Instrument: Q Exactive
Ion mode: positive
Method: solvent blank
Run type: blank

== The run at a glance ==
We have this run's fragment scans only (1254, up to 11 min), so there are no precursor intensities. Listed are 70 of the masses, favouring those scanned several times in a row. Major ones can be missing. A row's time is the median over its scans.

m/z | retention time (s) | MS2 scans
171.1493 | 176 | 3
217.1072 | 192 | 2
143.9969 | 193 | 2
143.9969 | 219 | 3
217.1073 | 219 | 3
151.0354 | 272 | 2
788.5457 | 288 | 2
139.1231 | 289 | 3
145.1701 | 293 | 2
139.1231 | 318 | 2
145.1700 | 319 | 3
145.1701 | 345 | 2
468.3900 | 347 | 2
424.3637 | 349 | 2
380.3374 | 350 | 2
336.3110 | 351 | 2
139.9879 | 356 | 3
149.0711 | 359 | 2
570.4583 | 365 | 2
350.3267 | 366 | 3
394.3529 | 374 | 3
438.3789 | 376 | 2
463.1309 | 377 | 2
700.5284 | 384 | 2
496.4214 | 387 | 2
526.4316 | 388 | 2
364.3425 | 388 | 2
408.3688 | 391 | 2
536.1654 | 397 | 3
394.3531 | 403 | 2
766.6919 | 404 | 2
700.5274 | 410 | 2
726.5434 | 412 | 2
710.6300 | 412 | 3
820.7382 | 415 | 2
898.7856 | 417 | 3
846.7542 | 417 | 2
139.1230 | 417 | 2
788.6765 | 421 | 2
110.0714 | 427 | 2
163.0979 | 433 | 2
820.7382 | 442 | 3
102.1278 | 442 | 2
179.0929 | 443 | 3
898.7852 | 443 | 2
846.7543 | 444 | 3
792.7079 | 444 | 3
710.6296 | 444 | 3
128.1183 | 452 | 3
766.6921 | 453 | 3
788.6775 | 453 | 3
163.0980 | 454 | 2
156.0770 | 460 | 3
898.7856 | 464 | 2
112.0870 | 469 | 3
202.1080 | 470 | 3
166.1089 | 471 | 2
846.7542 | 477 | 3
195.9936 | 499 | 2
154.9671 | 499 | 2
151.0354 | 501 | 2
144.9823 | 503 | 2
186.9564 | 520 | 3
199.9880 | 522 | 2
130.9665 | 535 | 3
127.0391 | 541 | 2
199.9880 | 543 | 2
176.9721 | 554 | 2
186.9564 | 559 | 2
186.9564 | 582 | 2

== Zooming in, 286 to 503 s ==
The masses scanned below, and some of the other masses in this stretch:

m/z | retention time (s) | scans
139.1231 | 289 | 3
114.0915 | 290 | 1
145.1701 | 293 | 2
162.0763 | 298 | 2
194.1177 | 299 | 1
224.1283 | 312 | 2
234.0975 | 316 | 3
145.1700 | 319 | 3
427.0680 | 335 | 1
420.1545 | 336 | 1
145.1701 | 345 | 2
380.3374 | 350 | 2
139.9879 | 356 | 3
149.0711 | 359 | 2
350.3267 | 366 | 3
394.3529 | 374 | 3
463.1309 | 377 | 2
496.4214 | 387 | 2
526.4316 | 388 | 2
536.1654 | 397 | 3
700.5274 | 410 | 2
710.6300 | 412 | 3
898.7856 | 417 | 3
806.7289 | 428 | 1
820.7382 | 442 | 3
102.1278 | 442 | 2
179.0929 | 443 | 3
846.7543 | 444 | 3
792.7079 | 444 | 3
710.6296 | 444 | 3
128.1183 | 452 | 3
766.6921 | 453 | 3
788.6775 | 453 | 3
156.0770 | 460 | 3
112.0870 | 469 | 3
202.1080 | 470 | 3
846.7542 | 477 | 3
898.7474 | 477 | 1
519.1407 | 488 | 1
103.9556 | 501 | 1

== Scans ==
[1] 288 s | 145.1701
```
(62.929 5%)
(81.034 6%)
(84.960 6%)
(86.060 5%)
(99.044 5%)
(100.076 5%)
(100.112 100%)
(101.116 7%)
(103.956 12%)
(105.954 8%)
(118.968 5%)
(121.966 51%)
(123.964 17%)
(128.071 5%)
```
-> Ion C8H21N2+, likely [M+H]+ of C8H20N2; structure open.
Ranked candidates for C8H20N2 [M+H]+: N,N'-diethylbutane-1,4-diamine, CCNCCCCNCC (32%) | something else (68%)
Peak formulas, by exact mass: 100.112: C6H14N+ loss of C2H7N

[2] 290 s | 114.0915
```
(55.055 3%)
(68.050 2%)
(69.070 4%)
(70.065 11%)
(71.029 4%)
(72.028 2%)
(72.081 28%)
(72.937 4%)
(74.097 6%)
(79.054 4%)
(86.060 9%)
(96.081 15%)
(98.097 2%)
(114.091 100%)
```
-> Composition C6H12NO+; not identified further.
Peak formulas, by exact mass: 55.055: C4H7+ loss of C2H5NO | 68.050: C4H6N+ loss of C2H6O | 69.070: C5H9+ loss of CH3NO | 70.065: C4H8N+ loss of C2H4O | 72.081: C4H10N+ loss of C2H2O | 79.054: C6H7+ loss of H2O + NH3 | 86.060: C4H8NO+ loss of C2H4 | 96.081: C6H10N+ loss of H2O | 114.091: C6H12NO+ (precursor)

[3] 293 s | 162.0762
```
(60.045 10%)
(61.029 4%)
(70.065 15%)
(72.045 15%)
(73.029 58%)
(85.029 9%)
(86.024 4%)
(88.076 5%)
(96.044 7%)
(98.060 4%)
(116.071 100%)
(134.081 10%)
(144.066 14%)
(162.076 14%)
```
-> Composition C6H12NO4+; not identified further.
Peak formulas, by exact mass: 60.045: C2H6NO+ loss of C4H6O3 | 70.065: C4H8N+ loss of C2H4O4 | 72.045: C3H6NO+ loss of C3H6O3 | 73.029: C3H5O2+ loss of C3H7NO2 | 85.029: C4H5O2+ loss of C2H7NO2 | 86.024: C3H4NO2+ loss of C3H8O2 | 88.076: C4H10NO+ loss of C2H2O3 | 96.044: C5H6NO+ | 116.071: C5H10NO2+ loss of CH2O2 | 134.081: C5H12NO3+ loss of CO | 144.066: C6H10NO3+ loss of H2O | 162.076: C6H12NO4+ (precursor)

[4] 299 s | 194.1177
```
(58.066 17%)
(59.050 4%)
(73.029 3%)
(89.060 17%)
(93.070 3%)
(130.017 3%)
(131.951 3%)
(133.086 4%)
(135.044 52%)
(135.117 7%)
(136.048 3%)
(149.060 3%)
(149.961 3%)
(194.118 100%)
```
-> Composition C11H16NO2+; not identified further.
Ranked candidates: (3-carboxyphenyl)methyl-trimethylazanium, C[N+](C)(C)Cc1cccc(C(=O)O)c1 as [M]+ (22%) | (4-carboxyphenyl)methyl-trimethylazanium, C[N+](C)(C)Cc1ccc(C(=O)O)cc1 as [M]+ (17%) | 1,3-Benzodioxolylbutanamine, CCC(N)Cc1ccc2c(c1)OCO2 as [M+H]+ (11%) | C[N+](C)(C)CC(=O)c1ccc(O)cc1 as [M]+ (in silico) (3%) | something else (47%)
Peak formulas, by exact mass: 58.066: C3H8N+ loss of C8H8O2 | 59.050: C3H7O+ loss of C8H9NO | 73.029: C3H5O2+ loss of C8H11N | 93.070: C7H9+ loss of C4H7NO2 | 135.044: C8H7O2+ loss of C3H9N | 135.117: C10H15+ loss of CHNO2 | 149.060: C9H9O2+ loss of C2H7N | 194.118: C11H16NO2+ (precursor)

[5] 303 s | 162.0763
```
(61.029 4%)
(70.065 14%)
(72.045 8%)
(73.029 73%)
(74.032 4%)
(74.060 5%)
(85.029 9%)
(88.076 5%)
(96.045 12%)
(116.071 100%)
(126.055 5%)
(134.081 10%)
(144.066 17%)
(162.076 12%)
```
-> Composition C6H12NO4+; not identified further.
Peak formulas, by exact mass: 70.065: C4H8N+ loss of C2H4O4 | 72.045: C3H6NO+ loss of C3H6O3 | 73.029: C3H5O2+ loss of C3H7NO2 | 74.060: C3H8NO+ loss of C3H4O3 | 85.029: C4H5O2+ loss of C2H7NO2 | 88.076: C4H10NO+ loss of C2H2O3 | 96.045: C5H6NO+ | 116.071: C5H10NO2+ loss of CH2O2 | 126.055: C6H8NO2+ loss of 2 H2O | 134.081: C5H12NO3+ loss of CO | 144.066: C6H10NO3+ loss of H2O | 162.076: C6H12NO4+ (precursor)

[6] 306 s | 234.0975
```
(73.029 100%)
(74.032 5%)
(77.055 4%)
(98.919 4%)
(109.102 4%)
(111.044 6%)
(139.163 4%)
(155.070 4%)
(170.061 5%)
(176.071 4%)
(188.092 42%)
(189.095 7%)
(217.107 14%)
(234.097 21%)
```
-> Composition C9H16NO6+; not identified further.
Ranked candidates for C9H15NO6 [M+H]+: 2-[bis(2-formyloxyethyl)amino]ethyl formate, O=COCCN(CCOC=O)CCOC=O (42%) | 3-[bis(2-formyloxyethyl)amino]propanoic acid, O=COCCN(CCOC=O)CCC(=O)O (5%) | 3-[bis(2-carboxyethyl)amino]propanoic acid, O=C(O)CCN(CCC(=O)O)CCC(=O)O (4%) | something else (49%)
Peak formulas, by exact mass: 73.029: C3H5O2+ loss of C6H11NO4 | 109.102: C8H13+ loss of CH3NO6 | 111.044: C6H7O2+ loss of C3H9NO4 | 155.070: C8H11O3+ loss of CH5NO3 | 188.092: C8H14NO4+ loss of CH2O2 | 234.097: C9H16NO6+ (precursor)

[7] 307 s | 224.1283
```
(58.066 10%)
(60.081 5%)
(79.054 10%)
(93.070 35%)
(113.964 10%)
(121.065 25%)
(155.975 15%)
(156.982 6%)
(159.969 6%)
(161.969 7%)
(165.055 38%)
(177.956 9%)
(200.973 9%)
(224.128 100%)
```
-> Composition C12H18NO3+; not identified further.
Peak formulas, by exact mass: 58.066: C3H8N+ loss of C9H10O3 | 60.081: C3H10N+ loss of C9H8O3 | 79.054: C6H7+ loss of C6H11NO3 | 93.070: C7H9+ loss of C5H9NO3 | 121.065: C8H9O+ loss of C4H9NO2 | 165.055: C9H9O3+ loss of C3H9N | 224.128: C12H18NO3+ (precursor)

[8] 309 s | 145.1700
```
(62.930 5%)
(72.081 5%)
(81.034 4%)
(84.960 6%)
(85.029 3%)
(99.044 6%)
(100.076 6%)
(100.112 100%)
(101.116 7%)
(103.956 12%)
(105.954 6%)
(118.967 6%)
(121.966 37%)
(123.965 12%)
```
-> Ion C8H21N2+, likely [M+H]+ of C8H20N2; structure open.
Peak formulas, by exact mass: 72.081: C4H10N+ loss of C4H11N | 100.112: C6H14N+ loss of C2H7N

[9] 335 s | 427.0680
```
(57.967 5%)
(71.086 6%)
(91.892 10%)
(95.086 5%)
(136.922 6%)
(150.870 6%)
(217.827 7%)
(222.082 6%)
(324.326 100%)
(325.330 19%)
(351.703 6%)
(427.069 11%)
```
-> Fragments with one fitting formula: 95.086 C7H11+, 71.086 C5H11+.

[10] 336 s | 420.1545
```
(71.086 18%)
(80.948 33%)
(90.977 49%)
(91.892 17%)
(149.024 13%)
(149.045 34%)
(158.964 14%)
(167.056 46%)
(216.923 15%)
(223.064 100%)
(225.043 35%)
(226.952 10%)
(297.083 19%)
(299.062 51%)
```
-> Reads as siloxane background ion.

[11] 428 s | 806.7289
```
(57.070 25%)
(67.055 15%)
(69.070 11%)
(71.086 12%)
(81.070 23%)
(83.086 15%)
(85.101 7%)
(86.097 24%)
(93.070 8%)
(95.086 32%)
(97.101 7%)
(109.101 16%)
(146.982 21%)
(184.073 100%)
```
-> Fragments with one fitting formula: 109.101 C8H13+, 97.101 C7H13+, 95.086 C7H11+, 93.070 C7H9+, 86.097 C5H12N+, 85.101 C6H13+, 83.086 C6H11+, 81.070 C6H9+, 71.086 C5H11+, 69.070 C5H9+, 67.055 C5H7+, 57.070 C4H9+.

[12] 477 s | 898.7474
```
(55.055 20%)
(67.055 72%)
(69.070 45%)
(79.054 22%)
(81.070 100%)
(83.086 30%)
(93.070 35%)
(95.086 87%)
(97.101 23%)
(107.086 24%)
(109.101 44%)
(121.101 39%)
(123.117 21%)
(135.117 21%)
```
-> Fragments with one fitting formula: 135.117 C10H15+, 123.117 C9H15+, 121.101 C9H13+, 109.101 C8H13+, 107.086 C8H11+, 97.101 C7H13+, 95.086 C7H11+, 93.070 C7H9+, 83.086 C6H11+, 81.070 C6H9+, 79.054 C6H7+, 69.070 C5H9+, 67.055 C5H7+, 55.055 C4H7+.

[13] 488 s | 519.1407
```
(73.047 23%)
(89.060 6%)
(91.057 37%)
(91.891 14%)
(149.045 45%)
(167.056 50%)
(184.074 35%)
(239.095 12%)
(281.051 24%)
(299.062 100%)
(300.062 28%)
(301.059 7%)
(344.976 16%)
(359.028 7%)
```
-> Fragments with one fitting formula: 149.045 C5H9O5+, 89.060 C4H9O2+.

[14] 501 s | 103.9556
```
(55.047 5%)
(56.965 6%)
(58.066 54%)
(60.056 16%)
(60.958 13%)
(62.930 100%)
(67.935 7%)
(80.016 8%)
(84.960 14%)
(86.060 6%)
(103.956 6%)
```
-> Not annotated.

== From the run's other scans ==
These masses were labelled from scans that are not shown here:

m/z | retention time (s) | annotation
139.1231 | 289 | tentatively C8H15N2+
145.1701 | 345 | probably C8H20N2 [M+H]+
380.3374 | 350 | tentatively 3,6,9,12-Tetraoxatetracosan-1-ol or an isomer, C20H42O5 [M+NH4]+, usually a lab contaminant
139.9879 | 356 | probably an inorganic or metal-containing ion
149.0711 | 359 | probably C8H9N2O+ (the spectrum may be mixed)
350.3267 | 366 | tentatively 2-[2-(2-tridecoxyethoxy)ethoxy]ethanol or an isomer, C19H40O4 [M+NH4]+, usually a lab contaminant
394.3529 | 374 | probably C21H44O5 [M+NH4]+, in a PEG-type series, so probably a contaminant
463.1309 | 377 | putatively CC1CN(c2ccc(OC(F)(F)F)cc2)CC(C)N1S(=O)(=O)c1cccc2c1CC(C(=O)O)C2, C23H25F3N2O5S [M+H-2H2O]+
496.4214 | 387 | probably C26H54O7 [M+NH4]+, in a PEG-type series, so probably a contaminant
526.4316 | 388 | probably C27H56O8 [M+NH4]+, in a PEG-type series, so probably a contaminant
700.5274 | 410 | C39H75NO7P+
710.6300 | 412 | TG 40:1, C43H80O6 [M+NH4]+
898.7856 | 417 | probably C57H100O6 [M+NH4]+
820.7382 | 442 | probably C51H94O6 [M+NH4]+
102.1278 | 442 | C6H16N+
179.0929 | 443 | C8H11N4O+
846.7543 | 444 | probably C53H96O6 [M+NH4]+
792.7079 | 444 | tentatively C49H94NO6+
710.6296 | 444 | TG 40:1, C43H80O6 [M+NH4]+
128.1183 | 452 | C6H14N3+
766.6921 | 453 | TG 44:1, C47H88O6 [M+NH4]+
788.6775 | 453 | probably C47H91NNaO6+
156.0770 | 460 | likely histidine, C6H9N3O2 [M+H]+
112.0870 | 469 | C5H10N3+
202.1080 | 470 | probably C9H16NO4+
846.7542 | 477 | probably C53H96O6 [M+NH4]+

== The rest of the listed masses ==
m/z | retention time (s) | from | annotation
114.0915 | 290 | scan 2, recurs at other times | C6H12NO+ (perhaps background, or a peak's tail)
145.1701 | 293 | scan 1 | probably C8H20N2 [M+H]+
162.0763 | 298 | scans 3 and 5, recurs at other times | C6H12NO4+ (perhaps background, or a peak's tail)
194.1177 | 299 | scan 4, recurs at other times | C11H16NO2+ (perhaps background, or a peak's tail)
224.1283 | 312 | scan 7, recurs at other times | C12H18NO3+ (perhaps background, or a peak's tail)
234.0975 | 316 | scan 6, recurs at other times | C9H16NO6+ (perhaps background, or a peak's tail)
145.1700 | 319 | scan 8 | probably C8H20N2 [M+H]+
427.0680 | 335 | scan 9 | unassigned
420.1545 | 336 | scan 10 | probably a siloxane background ion
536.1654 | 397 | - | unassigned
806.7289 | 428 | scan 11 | unassigned
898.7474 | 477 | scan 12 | unassigned
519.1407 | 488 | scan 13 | unassigned
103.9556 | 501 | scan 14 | unassigned